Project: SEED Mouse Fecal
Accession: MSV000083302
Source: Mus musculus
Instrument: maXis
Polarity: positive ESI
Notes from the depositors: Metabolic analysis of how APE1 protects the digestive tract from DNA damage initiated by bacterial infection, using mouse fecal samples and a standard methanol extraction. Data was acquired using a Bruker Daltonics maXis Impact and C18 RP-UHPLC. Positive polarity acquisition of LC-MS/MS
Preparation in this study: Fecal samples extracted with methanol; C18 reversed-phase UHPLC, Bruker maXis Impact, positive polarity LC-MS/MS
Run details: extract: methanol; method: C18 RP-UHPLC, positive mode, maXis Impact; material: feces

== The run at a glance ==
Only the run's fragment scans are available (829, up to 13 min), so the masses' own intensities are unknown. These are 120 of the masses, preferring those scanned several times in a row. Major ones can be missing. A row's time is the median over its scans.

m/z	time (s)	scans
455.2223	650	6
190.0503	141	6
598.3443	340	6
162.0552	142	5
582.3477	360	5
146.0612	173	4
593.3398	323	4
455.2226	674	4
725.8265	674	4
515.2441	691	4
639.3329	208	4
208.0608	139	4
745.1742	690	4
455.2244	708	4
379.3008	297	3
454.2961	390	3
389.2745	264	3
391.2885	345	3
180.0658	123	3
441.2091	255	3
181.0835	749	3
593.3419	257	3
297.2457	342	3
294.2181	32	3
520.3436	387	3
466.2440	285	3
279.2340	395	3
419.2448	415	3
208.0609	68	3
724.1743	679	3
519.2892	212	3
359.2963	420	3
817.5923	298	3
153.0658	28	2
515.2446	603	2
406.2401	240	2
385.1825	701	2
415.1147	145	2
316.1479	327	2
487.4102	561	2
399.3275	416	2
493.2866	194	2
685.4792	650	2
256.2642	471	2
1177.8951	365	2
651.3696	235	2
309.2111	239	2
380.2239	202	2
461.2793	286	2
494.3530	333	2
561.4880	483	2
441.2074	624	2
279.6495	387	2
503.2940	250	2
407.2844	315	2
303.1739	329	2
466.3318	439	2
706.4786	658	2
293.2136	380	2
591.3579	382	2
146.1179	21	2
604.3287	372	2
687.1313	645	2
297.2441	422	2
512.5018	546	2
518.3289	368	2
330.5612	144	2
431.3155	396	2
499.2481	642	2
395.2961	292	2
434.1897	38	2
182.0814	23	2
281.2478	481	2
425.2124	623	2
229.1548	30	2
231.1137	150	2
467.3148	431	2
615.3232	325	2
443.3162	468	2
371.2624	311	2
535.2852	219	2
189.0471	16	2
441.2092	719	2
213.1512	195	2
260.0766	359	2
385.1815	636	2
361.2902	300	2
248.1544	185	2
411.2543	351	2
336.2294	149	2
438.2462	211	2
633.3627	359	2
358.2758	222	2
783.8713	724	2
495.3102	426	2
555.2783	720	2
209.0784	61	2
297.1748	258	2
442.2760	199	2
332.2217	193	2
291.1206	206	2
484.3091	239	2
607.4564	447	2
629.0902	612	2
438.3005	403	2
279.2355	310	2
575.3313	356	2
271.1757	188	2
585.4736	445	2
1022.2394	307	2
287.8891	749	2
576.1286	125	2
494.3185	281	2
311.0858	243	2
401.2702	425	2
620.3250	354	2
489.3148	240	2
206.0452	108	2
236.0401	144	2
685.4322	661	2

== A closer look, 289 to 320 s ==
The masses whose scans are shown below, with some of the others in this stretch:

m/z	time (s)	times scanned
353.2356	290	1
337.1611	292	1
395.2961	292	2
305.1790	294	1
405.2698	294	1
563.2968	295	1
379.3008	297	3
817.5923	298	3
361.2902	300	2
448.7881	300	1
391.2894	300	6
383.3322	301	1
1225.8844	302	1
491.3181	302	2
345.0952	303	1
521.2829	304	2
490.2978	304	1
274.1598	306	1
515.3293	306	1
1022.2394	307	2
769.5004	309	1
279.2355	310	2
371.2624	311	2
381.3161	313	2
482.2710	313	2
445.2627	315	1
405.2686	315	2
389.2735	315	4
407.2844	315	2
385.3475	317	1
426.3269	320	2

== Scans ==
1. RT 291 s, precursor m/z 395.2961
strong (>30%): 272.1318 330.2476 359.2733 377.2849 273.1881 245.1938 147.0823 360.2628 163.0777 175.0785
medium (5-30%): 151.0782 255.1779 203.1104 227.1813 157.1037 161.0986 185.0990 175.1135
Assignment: Best ion formula, uncertain: C22H39N2O4+. A better scan would help confirm this. Confidence 0.80.
Peaks: 377.2849 C22H37N2O3+ (loss of H2O); 359.2733 C22H35N2O2+ (loss of 2 H2O); 330.2476 C21H32NO2+; 245.1938 C17H25O+; 185.0990 C13H13O+; 175.1135 C12H15O+; 163.0777 C10H11O2+; 161.0986 C11H13O+; 157.1037 C12H13+; 147.0823 C10H11O+

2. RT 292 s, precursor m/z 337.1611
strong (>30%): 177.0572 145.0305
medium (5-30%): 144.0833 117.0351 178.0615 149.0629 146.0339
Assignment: [M+H]+ of C20H20N2O3, probably COc1cc(C=CC(=O)NCCc2c[nH]c3ccccc23)ccc1O. Confidence 0.73.
Peaks: 177.0572 C10H9O3+ feruloyl acylium; 145.0305 C9H5O2+; 144.0833 C10H10N+; 117.0351 C8H5O+
Possible structures for C20H20N2O3 [M+H]+ (probability): COc1cc(C=CC(=O)NCCc2c[nH]c3ccccc23)ccc1O (0.73); none of these (0.27)

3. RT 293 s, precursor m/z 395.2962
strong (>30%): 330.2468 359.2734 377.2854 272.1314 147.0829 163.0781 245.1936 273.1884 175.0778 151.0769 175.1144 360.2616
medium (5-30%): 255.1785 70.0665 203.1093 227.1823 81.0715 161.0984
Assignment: Best ion formula, uncertain: C22H39N2O4+. A better scan would help confirm this. Confidence 0.76.
Peaks: 377.2854 C22H37N2O3+ (loss of H2O); 359.2734 C22H35N2O2+ (loss of 2 H2O); 330.2468 C21H32NO2+; 245.1936 C17H25O+; 203.1093 C13H15O2+; 175.1144 C12H15O+; 175.0778 C11H11O2+; 161.0984 C11H13O+; 151.0769 C9H11O2+; 147.0829 C10H11O+; 81.0715 C6H9+; 70.0665 C4H8N+

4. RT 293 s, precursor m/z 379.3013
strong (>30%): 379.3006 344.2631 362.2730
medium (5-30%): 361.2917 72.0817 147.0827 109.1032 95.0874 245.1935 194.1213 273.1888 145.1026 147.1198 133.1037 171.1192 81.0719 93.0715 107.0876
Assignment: Composition C22H39N2O3+; not identified further. A better scan would help confirm this. Confidence 0.93.
Peaks: 379.3006 C22H39N2O3+ precursor; 362.2730 C22H36NO3+ (loss of NH3); 344.2631 C22H34NO2+ (loss of H2O + NH3); 245.1935 C17H25O+; 171.1192 C13H15+; 147.0827 C10H11O+; 145.1026 C11H13+; 133.1037 C10H13+; 109.1032 C8H13+; 107.0876 C8H11+; 95.0874 C7H11+; 93.0715 C7H9+; 81.0719 C6H9+; 72.0817 C4H10N+

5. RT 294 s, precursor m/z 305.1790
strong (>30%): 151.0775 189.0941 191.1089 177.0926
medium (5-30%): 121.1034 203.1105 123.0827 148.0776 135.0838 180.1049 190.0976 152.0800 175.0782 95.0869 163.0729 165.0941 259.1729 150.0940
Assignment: Best ion formula, uncertain: C18H25O4+. A better scan would help confirm this. Confidence 0.82.
Peaks: 259.1729 C17H23O2+ (loss of CH2O2); 191.1089 C12H15O2+; 189.0941 C12H13O2+; 177.0926 C11H13O2+; 175.0782 C11H11O2+; 151.0775 C9H11O2+; 123.0827 C8H11O+; 121.1034 C9H13+; 95.0869 C7H11+

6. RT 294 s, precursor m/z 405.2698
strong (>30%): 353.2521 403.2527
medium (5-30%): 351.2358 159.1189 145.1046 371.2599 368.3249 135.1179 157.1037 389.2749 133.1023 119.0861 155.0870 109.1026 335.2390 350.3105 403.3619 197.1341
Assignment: Composition C24H37O5+; not identified further. A better scan would help confirm this.

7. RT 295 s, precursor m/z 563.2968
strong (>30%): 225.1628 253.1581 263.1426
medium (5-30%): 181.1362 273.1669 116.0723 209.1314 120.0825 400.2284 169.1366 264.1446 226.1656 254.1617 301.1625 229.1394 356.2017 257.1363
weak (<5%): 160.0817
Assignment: Best ion formula, uncertain: C28H43N4O6S+. Confidence 0.53.
Peaks: 229.1394 C11H21N2OS+; 181.1362 C10H17N2O+; 160.0817 C7H14NOS+; 120.0825 C8H10N+; 116.0723 C5H10NO2+

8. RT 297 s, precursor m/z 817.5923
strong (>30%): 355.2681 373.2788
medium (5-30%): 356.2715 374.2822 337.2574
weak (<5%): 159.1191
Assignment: Best ion formula, uncertain: C48H81O10+. A better scan would help confirm this. Confidence 0.87.
Peaks: 373.2788 C24H37O3+; 355.2681 C24H35O2+; 159.1191 C12H15+

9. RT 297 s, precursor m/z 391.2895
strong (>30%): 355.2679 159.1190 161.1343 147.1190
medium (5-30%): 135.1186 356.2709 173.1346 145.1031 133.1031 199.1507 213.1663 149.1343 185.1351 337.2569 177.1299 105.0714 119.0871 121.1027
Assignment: Likely formula C24H38O4 ([M+H]+, ion C24H39O4+). Confidence 0.75. Likely class: Steroids and steroid derivatives. A better scan would help confirm this.
Peaks: 355.2679 C24H35O2+ (loss of 2 H2O); 337.2569 C24H33O+ (loss of 3 H2O); 213.1663 C16H21+; 199.1507 C15H19+; 185.1351 C14H17+; 177.1299 C12H17O+; 173.1346 C13H17+; 161.1343 C12H17+; 159.1190 C12H15+; 149.1343 C11H17+; 147.1190 C11H15+; 145.1031 C11H13+; 135.1186 C10H15+; 133.1031 C10H13+; 121.1027 C9H13+; 119.0871 C9H11+; 105.0714 C8H9+
Possible structures (probability): CC(CCC(=O)O)C1CCC2C3CC(=O)C4CC(O)CCC4(C)C3CCC12C as [M+H]+ (0.14); 3beta,7beta-Dihydroxychol-5-en-24-oic Acid, CC(CCC(=O)O)C1CCC2C3C(O)C=C4CC(O)CCC4(C)C3CCC12C as [M+H]+ (0.06); Muricholic acid, CC(CCC(=O)O)C1CCC2C3C(O)C(O)C4CC(O)CCC4(C)C3CCC12C as [M+H-H2O]+ (0.04); 12alpha-hydroxy-3-oxo-5beta-cholan-24-oate, CC(CCC(=O)O)C1CCC2C3CCC4CC(=O)CCC4(C)C3CC(O)C12C as [M+H]+ (0.03); none of these (0.73)

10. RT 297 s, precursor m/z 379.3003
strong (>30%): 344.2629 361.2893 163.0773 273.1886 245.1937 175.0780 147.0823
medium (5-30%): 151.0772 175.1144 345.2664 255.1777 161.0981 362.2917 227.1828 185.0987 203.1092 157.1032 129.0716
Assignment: Likely formula C22H38N2O3 ([M+H]+, ion C22H39N2O3+). Confidence 0.77.
Peaks: 361.2893 C22H37N2O2+ (loss of H2O); 344.2629 C22H34NO2+ (loss of H2O + NH3); 245.1937 C17H25O+; 203.1092 C13H15O2+; 185.0987 C13H13O+; 175.1144 C12H15O+; 175.0780 C11H11O2+; 163.0773 C10H11O2+; 161.0981 C11H13O+; 157.1032 C12H13+; 151.0772 C9H11O2+; 147.0823 C10H11O+; 129.0716 C10H9+

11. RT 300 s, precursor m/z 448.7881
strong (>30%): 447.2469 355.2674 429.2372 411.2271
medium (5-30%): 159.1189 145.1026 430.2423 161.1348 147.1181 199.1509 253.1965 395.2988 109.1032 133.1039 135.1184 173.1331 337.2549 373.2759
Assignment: Small ions: 135.1184 C10H15+, 109.1032 C8H13+.

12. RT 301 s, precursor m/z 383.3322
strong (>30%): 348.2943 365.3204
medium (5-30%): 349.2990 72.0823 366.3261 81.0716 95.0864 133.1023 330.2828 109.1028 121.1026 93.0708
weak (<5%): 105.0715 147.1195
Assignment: Best ion formula, uncertain: C22H43N2O3+. A better scan would help confirm this. Confidence 0.76.
Peaks: 365.3204 C22H41N2O2+ (loss of H2O); 348.2943 C22H38NO2+ (loss of H2O + NH3); 330.2828 C22H36NO+ (loss of 2 H2O + NH3); 133.1023 C10H13+; 121.1026 C9H13+; 109.1028 C8H13+; 105.0715 C8H9+; 95.0864 C7H11+; 93.0708 C7H9+; 81.0716 C6H9+; 72.0823 C4H10N+

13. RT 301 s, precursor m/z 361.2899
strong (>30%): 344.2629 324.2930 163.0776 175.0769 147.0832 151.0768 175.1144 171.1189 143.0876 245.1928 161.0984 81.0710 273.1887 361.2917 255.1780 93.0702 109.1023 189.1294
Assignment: Comes out with scan 10, and together they fit one molecule, C22H38N2O3, as [M+H]+ there and [M+H-H2O]+ here. From this scan alone: Losses from the precursor: NH3 to 344.2629. Small ions: 109.1023 C8H13+, 81.0710 C6H9+.

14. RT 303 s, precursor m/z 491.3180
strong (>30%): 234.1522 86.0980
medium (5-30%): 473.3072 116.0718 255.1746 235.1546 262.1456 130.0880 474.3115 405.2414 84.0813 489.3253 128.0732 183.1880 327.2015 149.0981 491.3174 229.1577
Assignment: Best ion formula, uncertain: C27H43N2O6+. Confidence 0.69.
Peaks: 491.3174 C27H43N2O6+ precursor; 473.3072 C27H41N2O5+ (loss of H2O); 262.1456 C15H20NO3+; 255.1746 C18H23O+; 234.1522 C14H20NO2+; 183.1880 C11H23N2+; 149.0981 C10H13O+; 130.0880 C6H12NO2+; 116.0718 C5H10NO2+; 86.0980 C5H12N+; 84.0813 C5H10N+

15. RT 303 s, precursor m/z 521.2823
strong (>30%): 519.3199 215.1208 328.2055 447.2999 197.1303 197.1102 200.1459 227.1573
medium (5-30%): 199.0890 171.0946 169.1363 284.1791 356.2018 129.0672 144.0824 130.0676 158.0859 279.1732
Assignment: Small ions: 169.1363 C9H17N2O+.

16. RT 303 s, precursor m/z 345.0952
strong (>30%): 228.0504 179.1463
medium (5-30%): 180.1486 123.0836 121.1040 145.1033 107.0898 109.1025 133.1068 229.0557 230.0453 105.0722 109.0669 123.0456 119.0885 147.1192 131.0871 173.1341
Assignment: Small ions: 109.1025 C8H13+, 109.0669 C7H9O+.

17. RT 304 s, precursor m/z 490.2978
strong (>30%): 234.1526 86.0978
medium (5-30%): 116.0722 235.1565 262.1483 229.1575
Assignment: Small ions: 116.0722 C5H10NO2+, 86.0978 C5H12N+.

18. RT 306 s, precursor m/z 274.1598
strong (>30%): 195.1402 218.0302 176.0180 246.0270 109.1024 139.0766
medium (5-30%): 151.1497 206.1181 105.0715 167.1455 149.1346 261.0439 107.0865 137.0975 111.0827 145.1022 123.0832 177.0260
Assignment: Small ions: 167.1455 C11H19O+, 151.1497 C11H19+, 149.1346 C11H17+, 111.0827 C7H11O+, 109.1024 C8H13+, 107.0865 C8H11+.

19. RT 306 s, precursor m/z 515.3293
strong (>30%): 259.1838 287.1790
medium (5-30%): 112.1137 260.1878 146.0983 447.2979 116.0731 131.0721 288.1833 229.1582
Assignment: Likely formula C28H42N4O5 ([M+H]+, ion C28H43N4O5+). Confidence 0.85.
Peaks: 447.2979 C24H39N4O4+ (loss of C4H4O); 287.1790 C17H23N2O2+; 259.1838 C16H23N2O+; 146.0983 C10H12N+; 131.0721 C6H11O3+; 112.1137 C7H14N+

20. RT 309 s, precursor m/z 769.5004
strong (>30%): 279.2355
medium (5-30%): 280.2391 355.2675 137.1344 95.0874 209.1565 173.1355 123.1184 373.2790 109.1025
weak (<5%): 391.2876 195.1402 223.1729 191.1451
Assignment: Small ions: 137.1344 C10H17+, 123.1184 C9H15+, 109.1025 C8H13+, 95.0874 C7H11+.

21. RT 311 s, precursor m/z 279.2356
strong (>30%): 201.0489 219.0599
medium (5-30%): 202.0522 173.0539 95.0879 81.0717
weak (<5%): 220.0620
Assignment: Composition C18H31O2+; not identified further. A better scan would help confirm this. Some main peaks are unassigned, so the spectrum may be mixed.

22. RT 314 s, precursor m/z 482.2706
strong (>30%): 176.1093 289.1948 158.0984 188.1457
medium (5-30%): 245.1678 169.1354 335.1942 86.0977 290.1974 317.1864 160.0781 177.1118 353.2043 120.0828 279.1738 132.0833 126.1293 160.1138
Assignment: Small ions: 126.1293 C8H16N+, 86.0977 C5H12N+.

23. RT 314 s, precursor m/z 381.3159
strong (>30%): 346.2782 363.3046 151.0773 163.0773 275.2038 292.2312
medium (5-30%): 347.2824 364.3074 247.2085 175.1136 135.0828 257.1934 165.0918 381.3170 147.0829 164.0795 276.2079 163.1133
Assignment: Best ion formula, uncertain: C22H41N2O3+. Confidence 0.55.
Peaks: 381.3170 C22H41N2O3+ precursor; 363.3046 C22H39N2O2+ (loss of H2O); 346.2782 C22H36NO2+ (loss of H2O + NH3); 292.2312 C18H30NO2+ (loss of C4H11NO); 247.2085 C17H27O+; 175.1136 C12H15O+; 165.0918 C10H13O2+; 163.1133 C11H15O+; 163.0773 C10H11O2+; 151.0773 C9H11O2+; 147.0829 C10H11O+; 135.0828 C9H11O+

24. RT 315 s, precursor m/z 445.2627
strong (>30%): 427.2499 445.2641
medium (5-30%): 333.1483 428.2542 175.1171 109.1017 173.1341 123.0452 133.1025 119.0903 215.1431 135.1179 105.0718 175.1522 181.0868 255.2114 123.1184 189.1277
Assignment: Losses from the precursor: H2O to 427.2499. Small ions: 123.1184 C9H15+. Candidate ion formulas, none certain: C27H33N4O2+, score 0.32.

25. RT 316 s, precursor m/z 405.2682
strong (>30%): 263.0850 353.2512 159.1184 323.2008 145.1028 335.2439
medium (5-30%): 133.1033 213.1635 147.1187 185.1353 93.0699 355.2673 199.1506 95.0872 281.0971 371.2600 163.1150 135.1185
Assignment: Likely formula C24H36O5 ([M+H]+, ion C24H37O5+). A better scan would help confirm this. Confidence 0.76.
Peaks: 323.2008 C22H27O2+; 213.1635 C16H21+; 199.1506 C15H19+; 185.1353 C14H17+; 159.1184 C12H15+; 147.1187 C11H15+; 145.1028 C11H13+; 135.1185 C10H15+; 133.1033 C10H13+; 95.0872 C7H11+; 93.0699 C7H9+
Possible structures for C24H36O5 [M+H]+ (probability): CC(CCC(=O)O)C1CCC2C1(C)CCC1C23C=CC2(CC(O)CCC12C)OO3 (0.08); 6,7-diketolithocholic acid, CC(CCC(=O)O)C1CCC2C3C(=O)C(=O)C4CC(O)CCC4(C)C3CCC12C (0.06); CC(CCC(=O)O)C1CCC2C3CCC4CC(O)C(=O)C(=O)C4(C)C3CCC12C (0.03); none of these (0.83)

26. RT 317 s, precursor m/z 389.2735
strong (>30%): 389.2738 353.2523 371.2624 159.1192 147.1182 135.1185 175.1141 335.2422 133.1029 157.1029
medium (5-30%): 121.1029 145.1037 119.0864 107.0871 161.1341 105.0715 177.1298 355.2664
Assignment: Composition C24H37O4+; not identified further. Confidence 1.00.
Peaks: 389.2738 C24H37O4+ precursor; 371.2624 C24H35O3+ (loss of H2O); 353.2523 C24H33O2+ (loss of 2 H2O); 335.2422 C24H31O+ (loss of 3 H2O); 177.1298 C12H17O+; 175.1141 C12H15O+; 161.1341 C12H17+; 159.1192 C12H15+; 157.1029 C12H13+; 147.1182 C11H15+; 145.1037 C11H13+; 135.1185 C10H15+; 133.1029 C10H13+; 121.1029 C9H13+; 119.0864 C9H11+; 107.0871 C8H11+; 105.0715 C8H9+

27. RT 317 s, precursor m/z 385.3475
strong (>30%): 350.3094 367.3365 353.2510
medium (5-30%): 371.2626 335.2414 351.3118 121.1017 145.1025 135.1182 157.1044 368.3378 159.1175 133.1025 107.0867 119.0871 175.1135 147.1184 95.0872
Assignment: Likely formula C22H44N2O3 ([M+H]+, ion C22H45N2O3+). A better scan would help confirm this. Confidence 0.79.
Peaks: 367.3365 C22H43N2O2+ (loss of H2O); 350.3094 C22H40NO2+ (loss of H2O + NH3); 175.1135 C12H15O+; 159.1175 C12H15+; 147.1184 C11H15+; 145.1025 C11H13+; 135.1182 C10H15+; 133.1025 C10H13+; 121.1017 C9H13+; 119.0871 C9H11+; 107.0867 C8H11+; 95.0872 C7H11+

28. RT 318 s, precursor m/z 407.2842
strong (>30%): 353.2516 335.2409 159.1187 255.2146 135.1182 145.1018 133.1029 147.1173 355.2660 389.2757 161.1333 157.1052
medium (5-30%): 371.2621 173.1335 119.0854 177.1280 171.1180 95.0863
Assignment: Likely formula C24H38O5 ([M+H]+, ion C24H39O5+). Confidence 0.87. Likely class: Steroids and steroid derivatives.
Peaks: 371.2621 C24H35O3+ (loss of 2 H2O); 353.2516 C24H33O2+ (loss of 3 H2O); 335.2409 C24H31O+; 255.2146 C19H27+; 177.1280 C12H17O+; 173.1335 C13H17+; 171.1180 C13H15+; 161.1333 C12H17+; 159.1187 C12H15+; 147.1173 C11H15+; 145.1018 C11H13+; 135.1182 C10H15+; 133.1029 C10H13+; 119.0854 C9H11+; 95.0863 C7H11+

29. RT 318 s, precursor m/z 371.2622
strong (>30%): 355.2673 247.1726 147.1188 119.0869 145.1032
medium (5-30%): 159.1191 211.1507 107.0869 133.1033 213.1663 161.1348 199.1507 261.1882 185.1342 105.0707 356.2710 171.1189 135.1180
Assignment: Elutes with scan 28, and together they fit one molecule, C24H38O5, as [M+H]+ there and [M+H-2H2O]+ here. That would make the ion C24H35O3+.
Peaks: 261.1882 C17H25O2+; 247.1726 C16H23O2+; 213.1663 C16H21+; 211.1507 C16H19+; 199.1507 C15H19+; 185.1342 C14H17+; 171.1189 C13H15+; 161.1348 C12H17+; 159.1191 C12H15+; 147.1188 C11H15+; 145.1032 C11H13+; 135.1180 C10H15+; 133.1033 C10H13+; 119.0869 C9H11+; 107.0869 C8H11+; 105.0707 C8H9+

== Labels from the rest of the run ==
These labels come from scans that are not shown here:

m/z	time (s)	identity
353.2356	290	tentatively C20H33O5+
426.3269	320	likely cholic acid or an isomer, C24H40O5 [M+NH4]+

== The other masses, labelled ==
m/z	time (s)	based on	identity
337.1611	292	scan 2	likely COc1cc(C=CC(=O)NCCc2c[nH]c3ccccc23)ccc1O, C20H20N2O3 [M+H]+
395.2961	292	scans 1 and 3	tentatively C22H39N2O4+
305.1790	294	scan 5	tentatively C18H25O4+
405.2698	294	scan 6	probably C24H37O5+
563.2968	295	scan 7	tentatively C28H43N4O6S+
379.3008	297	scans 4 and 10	probably C22H38N2O3 [M+H]+
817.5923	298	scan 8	tentatively C48H81O10+
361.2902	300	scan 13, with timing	probably [M+H-H2O]+ of the molecule that gives 379.3008 (C22H38N2O3)
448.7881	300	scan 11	not assigned
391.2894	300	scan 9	probably C24H38O4 [M+H]+
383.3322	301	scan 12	tentatively C22H43N2O3+
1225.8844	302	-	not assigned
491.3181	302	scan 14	tentatively C27H43N2O6+
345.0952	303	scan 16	not assigned
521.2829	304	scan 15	not assigned
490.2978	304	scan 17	not assigned
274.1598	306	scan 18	not assigned
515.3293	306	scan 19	probably C28H42N4O5 [M+H]+
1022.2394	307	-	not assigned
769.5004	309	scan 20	not assigned
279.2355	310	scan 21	probably C18H31O2+ (the spectrum may be mixed)
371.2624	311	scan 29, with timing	probably [M+H-2H2O]+ of the molecule that gives 407.2844 (C24H38O5)
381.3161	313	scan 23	tentatively C22H41N2O3+
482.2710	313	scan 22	not assigned
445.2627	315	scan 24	not assigned
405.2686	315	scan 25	probably C24H36O5 [M+H]+
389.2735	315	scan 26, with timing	probably [M+H-H2O]+ of the molecule that gives 407.2844 (C24H38O5)
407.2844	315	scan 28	probably C24H38O5 [M+H]+
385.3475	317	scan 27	probably C22H44N2O3 [M+H]+

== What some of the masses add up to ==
- At 297 s, 2 masses probably come from one molecule, C22H38N2O3: 379.3008 [M+H]+ and 361.2902 [M+H-H2O]+.
- At 315 s, 3 masses probably come from one molecule, C24H38O5: 407.2844 [M+H]+, 389.2735 [M+H-H2O]+ and 371.2624 [M+H-2H2O]+.